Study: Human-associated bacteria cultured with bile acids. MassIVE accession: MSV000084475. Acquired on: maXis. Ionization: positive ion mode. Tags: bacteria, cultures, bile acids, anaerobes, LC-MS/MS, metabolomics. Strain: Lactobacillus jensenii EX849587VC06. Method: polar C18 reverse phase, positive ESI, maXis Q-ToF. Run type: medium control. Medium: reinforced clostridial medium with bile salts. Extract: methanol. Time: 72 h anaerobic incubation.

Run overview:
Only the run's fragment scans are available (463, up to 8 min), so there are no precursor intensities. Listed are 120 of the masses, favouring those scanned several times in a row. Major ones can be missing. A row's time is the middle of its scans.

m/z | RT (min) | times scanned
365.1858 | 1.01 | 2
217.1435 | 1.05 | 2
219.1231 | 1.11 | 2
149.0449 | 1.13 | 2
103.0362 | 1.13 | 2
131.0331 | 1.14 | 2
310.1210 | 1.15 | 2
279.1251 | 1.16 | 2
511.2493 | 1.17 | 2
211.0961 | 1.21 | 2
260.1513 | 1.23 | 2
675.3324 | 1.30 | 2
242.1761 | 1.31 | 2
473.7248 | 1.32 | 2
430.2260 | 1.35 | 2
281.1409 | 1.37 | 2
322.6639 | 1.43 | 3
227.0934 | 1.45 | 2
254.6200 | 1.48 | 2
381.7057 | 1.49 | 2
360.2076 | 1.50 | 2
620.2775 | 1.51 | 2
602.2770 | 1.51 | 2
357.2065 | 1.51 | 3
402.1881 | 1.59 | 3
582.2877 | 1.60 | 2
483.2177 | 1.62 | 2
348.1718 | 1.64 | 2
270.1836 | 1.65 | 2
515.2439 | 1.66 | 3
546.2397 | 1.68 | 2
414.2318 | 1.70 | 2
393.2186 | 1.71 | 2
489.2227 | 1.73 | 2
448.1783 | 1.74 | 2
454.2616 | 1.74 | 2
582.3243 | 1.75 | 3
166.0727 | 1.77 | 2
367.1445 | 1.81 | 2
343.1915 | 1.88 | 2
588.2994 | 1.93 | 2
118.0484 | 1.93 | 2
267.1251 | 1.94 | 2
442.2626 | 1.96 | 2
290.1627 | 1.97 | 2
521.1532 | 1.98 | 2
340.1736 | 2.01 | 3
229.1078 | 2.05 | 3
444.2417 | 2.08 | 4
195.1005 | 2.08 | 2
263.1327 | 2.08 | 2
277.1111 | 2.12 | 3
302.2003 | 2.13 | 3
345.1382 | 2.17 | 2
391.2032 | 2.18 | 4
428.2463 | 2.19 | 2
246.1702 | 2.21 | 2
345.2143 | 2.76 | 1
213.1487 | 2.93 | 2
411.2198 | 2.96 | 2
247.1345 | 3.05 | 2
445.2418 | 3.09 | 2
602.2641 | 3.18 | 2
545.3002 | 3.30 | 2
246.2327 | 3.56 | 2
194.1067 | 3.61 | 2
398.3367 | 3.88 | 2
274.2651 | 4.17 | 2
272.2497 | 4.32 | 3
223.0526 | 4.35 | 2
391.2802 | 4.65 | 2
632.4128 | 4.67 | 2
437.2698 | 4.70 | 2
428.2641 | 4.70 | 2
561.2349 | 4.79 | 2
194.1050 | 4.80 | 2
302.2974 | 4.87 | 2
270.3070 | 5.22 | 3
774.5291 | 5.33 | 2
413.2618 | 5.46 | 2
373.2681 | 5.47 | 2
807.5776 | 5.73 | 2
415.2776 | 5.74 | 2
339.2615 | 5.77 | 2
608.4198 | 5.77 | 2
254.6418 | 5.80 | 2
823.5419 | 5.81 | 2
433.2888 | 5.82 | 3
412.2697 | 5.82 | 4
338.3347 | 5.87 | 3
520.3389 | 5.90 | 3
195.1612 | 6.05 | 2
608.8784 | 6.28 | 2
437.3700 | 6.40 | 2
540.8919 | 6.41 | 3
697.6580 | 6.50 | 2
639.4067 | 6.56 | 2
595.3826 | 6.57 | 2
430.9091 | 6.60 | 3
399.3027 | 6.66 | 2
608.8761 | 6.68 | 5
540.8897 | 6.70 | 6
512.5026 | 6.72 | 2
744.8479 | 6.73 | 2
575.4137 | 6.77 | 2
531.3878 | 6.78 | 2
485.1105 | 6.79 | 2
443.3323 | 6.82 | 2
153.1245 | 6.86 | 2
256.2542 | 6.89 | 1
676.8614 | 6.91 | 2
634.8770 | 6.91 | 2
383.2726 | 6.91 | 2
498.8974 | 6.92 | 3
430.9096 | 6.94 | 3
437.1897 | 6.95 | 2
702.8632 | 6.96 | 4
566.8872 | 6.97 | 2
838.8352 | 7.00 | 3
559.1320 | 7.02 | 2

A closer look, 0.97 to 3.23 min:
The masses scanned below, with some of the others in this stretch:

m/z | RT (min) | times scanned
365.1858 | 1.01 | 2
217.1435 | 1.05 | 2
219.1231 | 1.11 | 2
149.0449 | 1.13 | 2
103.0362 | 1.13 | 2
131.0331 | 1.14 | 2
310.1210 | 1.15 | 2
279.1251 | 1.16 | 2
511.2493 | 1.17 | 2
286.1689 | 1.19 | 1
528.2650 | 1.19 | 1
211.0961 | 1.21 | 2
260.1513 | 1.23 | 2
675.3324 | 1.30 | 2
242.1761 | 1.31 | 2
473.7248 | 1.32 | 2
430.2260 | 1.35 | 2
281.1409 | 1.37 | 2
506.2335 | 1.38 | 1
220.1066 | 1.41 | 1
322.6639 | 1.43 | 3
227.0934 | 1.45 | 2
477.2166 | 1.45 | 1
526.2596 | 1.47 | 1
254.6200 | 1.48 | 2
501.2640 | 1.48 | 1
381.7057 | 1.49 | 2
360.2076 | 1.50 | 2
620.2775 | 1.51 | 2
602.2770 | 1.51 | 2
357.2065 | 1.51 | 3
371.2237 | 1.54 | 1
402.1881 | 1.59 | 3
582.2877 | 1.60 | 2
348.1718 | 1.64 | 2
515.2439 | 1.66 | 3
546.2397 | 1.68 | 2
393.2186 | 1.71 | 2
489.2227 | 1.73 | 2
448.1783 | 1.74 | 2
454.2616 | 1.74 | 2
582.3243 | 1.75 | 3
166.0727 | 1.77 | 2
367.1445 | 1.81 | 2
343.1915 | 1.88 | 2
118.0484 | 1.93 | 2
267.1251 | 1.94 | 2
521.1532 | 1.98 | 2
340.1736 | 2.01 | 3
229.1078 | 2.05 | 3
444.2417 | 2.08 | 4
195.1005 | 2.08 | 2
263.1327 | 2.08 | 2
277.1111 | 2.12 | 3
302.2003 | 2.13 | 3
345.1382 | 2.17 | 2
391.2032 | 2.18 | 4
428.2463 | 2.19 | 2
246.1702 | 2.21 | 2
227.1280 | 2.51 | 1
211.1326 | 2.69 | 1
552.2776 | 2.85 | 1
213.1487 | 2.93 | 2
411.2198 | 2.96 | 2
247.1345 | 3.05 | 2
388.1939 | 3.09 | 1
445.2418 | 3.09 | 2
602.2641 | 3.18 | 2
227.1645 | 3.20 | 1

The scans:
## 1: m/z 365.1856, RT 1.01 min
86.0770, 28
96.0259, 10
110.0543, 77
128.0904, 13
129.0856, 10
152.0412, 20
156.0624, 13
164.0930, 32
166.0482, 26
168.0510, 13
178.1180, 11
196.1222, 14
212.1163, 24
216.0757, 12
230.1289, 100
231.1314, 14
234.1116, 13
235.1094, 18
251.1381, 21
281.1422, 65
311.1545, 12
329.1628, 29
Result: Mass differences fit 2 H2O to 329.1628, 3 H2O to 311.1545.

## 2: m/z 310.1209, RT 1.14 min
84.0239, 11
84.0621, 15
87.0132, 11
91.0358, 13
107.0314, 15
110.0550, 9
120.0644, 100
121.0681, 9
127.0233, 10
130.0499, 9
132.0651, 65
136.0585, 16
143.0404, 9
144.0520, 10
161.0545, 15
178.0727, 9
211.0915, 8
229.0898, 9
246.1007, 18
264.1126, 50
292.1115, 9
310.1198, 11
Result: Fragments with one fitting formula: 132.0651 C5H10NO3+, 130.0499 C5H8NO3+.

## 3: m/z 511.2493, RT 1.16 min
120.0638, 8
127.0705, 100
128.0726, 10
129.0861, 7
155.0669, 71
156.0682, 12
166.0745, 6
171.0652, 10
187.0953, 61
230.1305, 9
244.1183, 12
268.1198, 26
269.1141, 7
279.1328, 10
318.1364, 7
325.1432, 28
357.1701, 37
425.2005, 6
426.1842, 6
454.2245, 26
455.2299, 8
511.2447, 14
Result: Ion C22H35N6O8+, likely [M+H]+ of C22H34N6O8; structure open. Likely class: Polypeptides. A better scan would help confirm this.
Possible structures for C22H34N6O8 [M+H]+ (probability): CC(NC(=O)C1CCCN1C(=O)CNC(=O)C1CC(O)CN1C(=O)C1CCCN1C(=O)CN)C(=O)O: 45% | not listed: 55%
Assigned peaks: m/z 171.0652 C8H11O4+ | m/z 268.1198 C14H14N5O+ | m/z 425.2005 C19H29N4O7+

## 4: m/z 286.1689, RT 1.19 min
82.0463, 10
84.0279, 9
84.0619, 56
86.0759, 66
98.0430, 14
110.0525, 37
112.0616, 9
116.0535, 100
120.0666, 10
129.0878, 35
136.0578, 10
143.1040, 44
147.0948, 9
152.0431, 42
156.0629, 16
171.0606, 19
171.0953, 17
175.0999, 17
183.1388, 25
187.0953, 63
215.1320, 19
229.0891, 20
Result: No annotation.

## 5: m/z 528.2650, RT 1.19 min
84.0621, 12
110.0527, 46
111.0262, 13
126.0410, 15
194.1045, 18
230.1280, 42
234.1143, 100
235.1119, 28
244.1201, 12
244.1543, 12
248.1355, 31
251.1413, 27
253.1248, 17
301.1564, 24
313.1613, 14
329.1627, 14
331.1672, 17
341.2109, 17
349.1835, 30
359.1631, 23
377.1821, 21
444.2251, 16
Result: Best ion formula, uncertain: C23H38N5O9+. A better scan would help confirm this.
Possible structures for C23H37N5O9 [M+H]+ (probability): CC(C)CC(NCC(=O)C(O)C(O)C(O)CO)C(=O)NC(Cc1cnc[nH]1)C(=O)N1CCCC1C(=O)O (in silico): 11% | not listed: 89%
Assigned peaks: m/z 194.1045 C8H12N5O+ | m/z 230.1280 C13H16N3O+ | m/z 234.1143 C16H14N2+• | m/z 235.1119 C17H15O+ | m/z 244.1201 C12H14N5O+ | m/z 248.1355 C8H18N5O4+ | m/z 251.1413 C16H17N3+• | m/z 301.1564 C17H21N2O3+ | m/z 313.1613 C11H25N2O8+ | m/z 329.1627 C19H23NO4+• | m/z 331.1672 C21H21N3O+•

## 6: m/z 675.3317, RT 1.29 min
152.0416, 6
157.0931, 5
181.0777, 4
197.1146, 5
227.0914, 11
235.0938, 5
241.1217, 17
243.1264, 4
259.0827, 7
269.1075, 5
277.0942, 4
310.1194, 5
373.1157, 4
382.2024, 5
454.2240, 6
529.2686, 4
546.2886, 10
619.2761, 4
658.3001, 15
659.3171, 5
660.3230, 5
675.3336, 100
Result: Ion C27H47N8O12+, likely [M+H]+ of C27H46N8O12; structure open. A better scan would help confirm this.
Possible structures for C27H46N8O12 [M+H]+ (probability): CC(C)CC(NC(=O)C(CCC(=O)O)NC(=O)C(N)CCCN=C(N)N)C(=O)NC(CCC(=O)O)C(=O)NC(CCC(=O)O)C(=O)O: 13% | CCC(C)C(NC(=O)C(CCC(=O)O)NC(=O)C(N)CCCNC(=N)N)C(=O)NC(CCC(=O)O)C(=O)NC(CCC(=O)O)C(=O)O (in silico): 4% | not listed: 83%
Assigned peaks: m/z 197.1146 C7H13N6O+ | m/z 241.1217 C16H17O2+ | m/z 269.1075 C19H13N2+ | m/z 310.1194 C17H16N3O3+ | m/z 382.2024 C12H28N7O7+ | m/z 529.2686 C20H41N4O12+ | m/z 546.2886 C22H40N7O9+ | m/z 675.3336 C27H47N8O12+ precursor

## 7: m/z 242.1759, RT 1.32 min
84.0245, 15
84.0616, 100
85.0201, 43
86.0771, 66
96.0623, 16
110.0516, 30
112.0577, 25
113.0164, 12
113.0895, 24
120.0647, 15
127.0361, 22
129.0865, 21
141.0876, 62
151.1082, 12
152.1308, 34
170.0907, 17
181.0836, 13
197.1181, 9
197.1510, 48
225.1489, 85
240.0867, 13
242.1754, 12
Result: Best ion formula, uncertain: C13H24NO3+. Some main peaks are unassigned, so the spectrum may be mixed.

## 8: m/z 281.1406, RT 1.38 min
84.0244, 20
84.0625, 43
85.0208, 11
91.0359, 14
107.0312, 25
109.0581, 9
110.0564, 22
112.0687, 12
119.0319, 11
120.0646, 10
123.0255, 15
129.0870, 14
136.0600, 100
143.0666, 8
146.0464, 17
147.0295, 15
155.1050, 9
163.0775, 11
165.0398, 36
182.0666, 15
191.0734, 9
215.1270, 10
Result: No confident match or formula.

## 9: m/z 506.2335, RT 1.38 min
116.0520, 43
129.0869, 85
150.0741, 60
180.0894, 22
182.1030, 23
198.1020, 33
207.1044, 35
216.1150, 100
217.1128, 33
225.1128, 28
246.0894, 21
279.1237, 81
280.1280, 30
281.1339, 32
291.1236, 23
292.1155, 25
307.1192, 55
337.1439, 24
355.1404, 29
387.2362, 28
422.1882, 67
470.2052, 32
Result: Best ion formula, uncertain: C21H36N3O11+. A better scan would help confirm this.
Assigned peaks: m/z 180.0894 C9H12N2O2+• | m/z 182.1030 C6H16NO5+ | m/z 198.1020 C12H12N3+ | m/z 207.1044 C15H13N+• | m/z 216.1150 C14H16O2+• | m/z 225.1128 C12H17O4+ | m/z 246.0894 C14H14O4+• | m/z 279.1237 C15H19O5+ | m/z 281.1339 C10H21N2O7+ | m/z 355.1404 C17H23O8+ | m/z 422.1882 C17H30N2O10+•

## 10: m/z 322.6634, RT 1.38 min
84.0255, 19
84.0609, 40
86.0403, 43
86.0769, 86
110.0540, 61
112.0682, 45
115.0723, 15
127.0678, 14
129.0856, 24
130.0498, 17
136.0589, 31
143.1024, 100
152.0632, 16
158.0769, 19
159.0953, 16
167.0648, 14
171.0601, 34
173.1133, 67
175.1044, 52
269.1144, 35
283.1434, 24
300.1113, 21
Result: Unassigned.

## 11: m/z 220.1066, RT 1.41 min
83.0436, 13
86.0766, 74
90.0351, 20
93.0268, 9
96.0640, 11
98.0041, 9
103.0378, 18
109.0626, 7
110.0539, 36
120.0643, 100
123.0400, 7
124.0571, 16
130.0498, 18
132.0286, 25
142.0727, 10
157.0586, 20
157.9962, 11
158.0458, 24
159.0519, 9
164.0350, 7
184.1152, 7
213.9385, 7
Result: Not annotated.

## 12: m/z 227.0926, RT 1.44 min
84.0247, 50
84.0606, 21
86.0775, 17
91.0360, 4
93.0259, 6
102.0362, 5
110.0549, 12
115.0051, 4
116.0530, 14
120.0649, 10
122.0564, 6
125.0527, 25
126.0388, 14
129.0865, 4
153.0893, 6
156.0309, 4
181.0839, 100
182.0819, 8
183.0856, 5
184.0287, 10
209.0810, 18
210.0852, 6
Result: Mass differences fit H2O to 209.0810.

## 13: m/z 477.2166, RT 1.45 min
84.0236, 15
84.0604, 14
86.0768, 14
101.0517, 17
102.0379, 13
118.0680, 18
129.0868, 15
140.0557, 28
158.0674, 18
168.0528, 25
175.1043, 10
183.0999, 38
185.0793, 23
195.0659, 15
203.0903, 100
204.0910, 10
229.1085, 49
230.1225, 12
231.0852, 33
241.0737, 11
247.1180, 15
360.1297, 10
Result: Best ion formula, uncertain: C19H33N4O10+. A better scan would help confirm this.
Assigned peaks: m/z 140.0557 C3H10NO5+ | m/z 168.0528 C7H8N2O3+• | m/z 183.0999 C8H13N3O2+• | m/z 185.0793 C7H11N3O3+• | m/z 229.1085 C12H13N4O+ | m/z 241.0737 C14H11NO3+• | m/z 360.1297 C15H22NO9+

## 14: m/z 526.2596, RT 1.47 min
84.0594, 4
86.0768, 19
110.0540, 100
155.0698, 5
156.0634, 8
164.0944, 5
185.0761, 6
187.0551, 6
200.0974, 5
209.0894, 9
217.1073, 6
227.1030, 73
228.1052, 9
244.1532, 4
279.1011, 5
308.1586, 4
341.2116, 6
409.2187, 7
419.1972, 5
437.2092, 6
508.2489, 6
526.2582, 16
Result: Best ion formula, uncertain: C22H36N7O8+. A better scan would help confirm this. Some main peaks are unassigned, so the spectrum may be mixed.

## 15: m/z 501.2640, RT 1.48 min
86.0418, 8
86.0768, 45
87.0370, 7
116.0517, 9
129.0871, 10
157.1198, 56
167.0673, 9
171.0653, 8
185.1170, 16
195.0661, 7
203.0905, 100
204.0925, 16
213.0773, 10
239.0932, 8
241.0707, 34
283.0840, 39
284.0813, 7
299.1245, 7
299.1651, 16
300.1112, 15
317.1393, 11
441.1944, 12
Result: Best ion formula, uncertain: C21H37N6O8+. A better scan would help confirm this.
Possible structures for C21H36N6O8 [M+H]+ (probability): CC(C)CC(NC(=O)C(C)N)C(=O)NC(CC(N)=O)C(=O)NC(CO)C(=O)N1CCCC1C(=O)O: 8% | CCC(C)C(N)C(=O)NC(C)C(=O)NCC(=O)NCC(=O)N1CCCC1C(=O)NC(CO)C(=O)O: 5% | not listed: 87%
Assigned peaks: m/z 171.0653 C8H11O4+ | m/z 185.1170 C10H17O3+ | m/z 203.0905 C9H15O5+ | m/z 213.0773 C11H9N4O+ | m/z 239.0932 C13H11N4O+ | m/z 299.1245 C13H19N2O6+

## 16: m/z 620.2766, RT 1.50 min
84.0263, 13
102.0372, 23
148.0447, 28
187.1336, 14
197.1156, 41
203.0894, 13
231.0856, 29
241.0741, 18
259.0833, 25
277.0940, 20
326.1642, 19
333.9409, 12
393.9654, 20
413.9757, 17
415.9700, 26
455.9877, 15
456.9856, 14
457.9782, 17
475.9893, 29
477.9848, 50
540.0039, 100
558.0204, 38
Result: The ion is C25H42N5O13+. A better scan would help confirm this. Some main peaks are unassigned, so the spectrum may be mixed.

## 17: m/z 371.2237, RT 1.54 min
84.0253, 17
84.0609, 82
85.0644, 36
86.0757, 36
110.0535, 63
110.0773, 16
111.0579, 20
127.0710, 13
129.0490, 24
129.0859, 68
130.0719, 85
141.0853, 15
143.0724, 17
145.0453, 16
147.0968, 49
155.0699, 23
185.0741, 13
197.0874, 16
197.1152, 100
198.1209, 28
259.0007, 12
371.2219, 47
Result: Unknown.

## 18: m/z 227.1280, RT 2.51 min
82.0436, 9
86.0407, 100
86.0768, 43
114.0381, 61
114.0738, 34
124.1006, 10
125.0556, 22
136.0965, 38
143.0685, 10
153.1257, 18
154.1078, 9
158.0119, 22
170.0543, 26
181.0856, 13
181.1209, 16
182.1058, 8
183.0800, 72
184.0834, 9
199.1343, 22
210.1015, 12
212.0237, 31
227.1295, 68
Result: Mass differences fit NH3 to 210.1015, C2H6O to 181.0856.

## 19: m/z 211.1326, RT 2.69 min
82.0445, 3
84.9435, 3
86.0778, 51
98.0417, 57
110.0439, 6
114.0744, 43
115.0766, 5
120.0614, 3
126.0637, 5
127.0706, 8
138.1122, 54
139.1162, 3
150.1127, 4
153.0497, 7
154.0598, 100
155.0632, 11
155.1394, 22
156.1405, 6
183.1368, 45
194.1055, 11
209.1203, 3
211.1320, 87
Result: Best ion formula, uncertain: C12H19O3+. Another ion of the same compound would help confirm this. Some main peaks are unassigned, so the spectrum may be mixed.

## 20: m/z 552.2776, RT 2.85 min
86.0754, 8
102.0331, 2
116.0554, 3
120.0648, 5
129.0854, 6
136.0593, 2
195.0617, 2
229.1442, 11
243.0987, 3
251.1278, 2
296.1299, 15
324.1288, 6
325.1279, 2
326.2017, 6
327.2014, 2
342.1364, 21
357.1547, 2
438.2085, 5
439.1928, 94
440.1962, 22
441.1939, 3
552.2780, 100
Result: Ion C27H39N5NaO6+, likely [M+Na]+ of C27H39N5O6; structure open. A better scan would help confirm this.
Possible structures for C27H39N5O6 [M+Na]+ (probability): CCC(C)C(NC(=O)C1CCCN1C(=O)C(Cc1ccccc1)NC(=O)C1CCCN1C(=O)CN)C(=O)O: 9% | CC(C)CC(NC(=O)C1CCCN1C(=O)C(Cc1ccccc1)NC(=O)C1CCCN1C(=O)CN)C(=O)O: 4% | not listed: 87%
Assigned peaks: m/z 120.0648 C4H10NO3+ | m/z 326.2017 C11H28N5O6+ | m/z 342.1364 C11H21N5NaO6+ | m/z 438.2085 C21H29N5NaO4+ | m/z 439.1928 C21H28N4NaO5+ | m/z 552.2780 C27H39N5NaO6+ precursor

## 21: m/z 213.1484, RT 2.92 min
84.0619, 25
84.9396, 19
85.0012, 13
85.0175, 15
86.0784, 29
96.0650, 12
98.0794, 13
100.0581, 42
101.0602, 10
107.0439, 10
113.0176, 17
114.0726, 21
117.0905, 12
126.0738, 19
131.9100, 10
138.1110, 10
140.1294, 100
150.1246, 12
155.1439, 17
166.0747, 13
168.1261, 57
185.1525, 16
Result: Best ion formula, uncertain: C12H21O3+. Some main peaks are unassigned, so the spectrum may be mixed.

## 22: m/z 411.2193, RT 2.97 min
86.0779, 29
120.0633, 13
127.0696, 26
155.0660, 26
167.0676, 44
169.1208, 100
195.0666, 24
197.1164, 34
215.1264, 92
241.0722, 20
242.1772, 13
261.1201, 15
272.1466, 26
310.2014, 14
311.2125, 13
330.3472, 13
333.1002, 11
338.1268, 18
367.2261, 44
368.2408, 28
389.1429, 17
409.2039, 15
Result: Best ion formula, uncertain: C23H28FN4O2+. A better scan would help confirm this.

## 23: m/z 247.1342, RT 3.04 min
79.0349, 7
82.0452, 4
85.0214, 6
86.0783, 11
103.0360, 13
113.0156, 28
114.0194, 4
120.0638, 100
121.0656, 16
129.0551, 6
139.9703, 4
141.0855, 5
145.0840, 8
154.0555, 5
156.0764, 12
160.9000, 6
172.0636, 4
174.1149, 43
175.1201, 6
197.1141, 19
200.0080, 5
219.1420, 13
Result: Fragments with one fitting formula: 129.0551 C6H9O3+.

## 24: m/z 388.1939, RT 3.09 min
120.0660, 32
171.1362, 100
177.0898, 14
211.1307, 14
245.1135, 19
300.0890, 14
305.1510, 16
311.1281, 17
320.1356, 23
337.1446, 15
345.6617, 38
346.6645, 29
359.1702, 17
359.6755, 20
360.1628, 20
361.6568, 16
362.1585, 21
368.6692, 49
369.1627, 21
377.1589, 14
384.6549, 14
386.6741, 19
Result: Mass differences fit C2H4 to 360.1628. Fragments with one fitting formula: 120.0660 C4H10NO3+.

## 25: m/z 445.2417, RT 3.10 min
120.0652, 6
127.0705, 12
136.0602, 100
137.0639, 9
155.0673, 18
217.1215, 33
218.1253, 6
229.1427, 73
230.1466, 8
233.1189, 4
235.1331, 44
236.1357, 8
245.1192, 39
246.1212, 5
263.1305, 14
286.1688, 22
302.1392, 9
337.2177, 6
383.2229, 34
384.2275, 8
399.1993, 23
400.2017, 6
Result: Mass differences fit C2H6O to 399.1993. Fragments with one fitting formula: 120.0652 C4H10NO3+.

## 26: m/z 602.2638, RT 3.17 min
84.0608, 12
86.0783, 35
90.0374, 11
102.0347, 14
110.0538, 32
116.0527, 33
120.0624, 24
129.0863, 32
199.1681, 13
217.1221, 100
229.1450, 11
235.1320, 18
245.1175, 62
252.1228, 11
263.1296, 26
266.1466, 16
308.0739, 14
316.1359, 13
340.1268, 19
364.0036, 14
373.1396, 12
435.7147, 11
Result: Ion C29H40N5O7S+, likely [M+H]+ of C29H39N5O7S; structure open. A better scan would help confirm this.
Possible structures for C29H39N5O7S [M+H]+ (probability): CSCCC(NC(=O)C1CCC(=O)N1)C(=O)N1CCCC1C(=O)NC(Cc1ccccc1)C(=O)N1CCCC1C(=O)O (in silico): 18% | not listed: 82%
Assigned peaks: m/z 90.0374 C3H8NS+ | m/z 102.0347 C7H4N+ | m/z 116.0527 C5H10NS+ | m/z 217.1221 C14H17O2+ | m/z 229.1450 C13H17N4+ | m/z 235.1320 C14H19O3+ | m/z 245.1175 C15H17O3+ | m/z 252.1228 C13H18NO4+ | m/z 266.1466 C8H20N5O5+ | m/z 308.0739 C18H14NO2S+ | m/z 316.1359 C18H22NO2S+ | m/z 373.1396 C19H21N2O6+

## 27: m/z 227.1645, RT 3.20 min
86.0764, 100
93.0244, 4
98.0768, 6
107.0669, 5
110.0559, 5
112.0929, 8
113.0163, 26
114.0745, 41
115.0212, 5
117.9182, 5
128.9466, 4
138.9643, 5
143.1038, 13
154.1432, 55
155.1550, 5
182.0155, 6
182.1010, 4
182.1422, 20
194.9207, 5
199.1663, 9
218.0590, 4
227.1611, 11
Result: Mass differences fit CH3NO to 182.1422. Fragments with one fitting formula: 155.1550 C9H19N2+.

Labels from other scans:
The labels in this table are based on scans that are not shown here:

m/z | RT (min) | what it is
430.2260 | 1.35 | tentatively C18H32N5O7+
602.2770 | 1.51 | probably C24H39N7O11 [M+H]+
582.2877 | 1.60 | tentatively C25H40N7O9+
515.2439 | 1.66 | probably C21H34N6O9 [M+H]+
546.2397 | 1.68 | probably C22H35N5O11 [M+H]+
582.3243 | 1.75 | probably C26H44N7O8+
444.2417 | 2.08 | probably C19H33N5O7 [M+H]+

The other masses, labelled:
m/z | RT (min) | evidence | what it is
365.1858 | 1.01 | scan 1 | unknown
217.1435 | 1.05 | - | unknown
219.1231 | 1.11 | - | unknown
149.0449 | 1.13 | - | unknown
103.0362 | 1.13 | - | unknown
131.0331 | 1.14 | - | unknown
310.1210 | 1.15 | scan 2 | unknown
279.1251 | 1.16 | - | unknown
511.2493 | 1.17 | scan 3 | probably C22H34N6O8 [M+H]+
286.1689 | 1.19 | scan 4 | unknown
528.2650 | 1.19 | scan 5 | tentatively C23H38N5O9+
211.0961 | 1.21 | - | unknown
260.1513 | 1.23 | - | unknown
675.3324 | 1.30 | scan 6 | probably C27H46N8O12 [M+H]+
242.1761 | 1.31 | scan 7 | tentatively C13H24NO3+ (the spectrum may be mixed)
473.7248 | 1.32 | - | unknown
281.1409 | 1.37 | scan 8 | unknown
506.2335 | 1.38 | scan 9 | tentatively C21H36N3O11+
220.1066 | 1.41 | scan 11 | unknown
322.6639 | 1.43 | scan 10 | unknown
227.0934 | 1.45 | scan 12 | unknown
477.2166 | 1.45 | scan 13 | tentatively C19H33N4O10+
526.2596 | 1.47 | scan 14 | tentatively C22H36N7O8+ (the spectrum may be mixed)
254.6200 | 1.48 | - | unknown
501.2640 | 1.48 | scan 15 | tentatively C21H37N6O8+
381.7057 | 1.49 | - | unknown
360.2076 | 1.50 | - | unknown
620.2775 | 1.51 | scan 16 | probably C25H42N5O13+ (the spectrum may be mixed)
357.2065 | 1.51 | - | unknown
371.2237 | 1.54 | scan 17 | unknown
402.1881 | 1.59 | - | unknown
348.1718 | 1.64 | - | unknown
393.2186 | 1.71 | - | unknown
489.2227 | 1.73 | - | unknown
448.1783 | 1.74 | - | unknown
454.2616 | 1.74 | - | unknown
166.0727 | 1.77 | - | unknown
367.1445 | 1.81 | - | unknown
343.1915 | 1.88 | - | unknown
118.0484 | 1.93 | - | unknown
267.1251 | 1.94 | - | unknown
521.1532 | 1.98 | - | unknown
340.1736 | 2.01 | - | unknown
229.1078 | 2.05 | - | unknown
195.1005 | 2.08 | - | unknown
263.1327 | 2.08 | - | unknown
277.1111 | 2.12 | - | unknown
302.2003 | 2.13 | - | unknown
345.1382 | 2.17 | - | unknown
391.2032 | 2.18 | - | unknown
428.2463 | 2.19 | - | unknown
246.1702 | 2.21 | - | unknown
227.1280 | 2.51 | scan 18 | unknown
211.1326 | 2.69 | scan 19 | tentatively C12H19O3+ (the spectrum may be mixed)
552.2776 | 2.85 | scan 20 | probably C27H39N5O6 [M+Na]+
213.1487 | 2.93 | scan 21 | tentatively C12H21O3+ (the spectrum may be mixed)
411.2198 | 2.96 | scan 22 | tentatively C23H28FN4O2+
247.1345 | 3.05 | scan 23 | unknown
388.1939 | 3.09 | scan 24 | unknown
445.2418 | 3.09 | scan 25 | unknown
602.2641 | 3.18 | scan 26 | probably C29H39N5O7S [M+H]+
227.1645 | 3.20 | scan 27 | unknown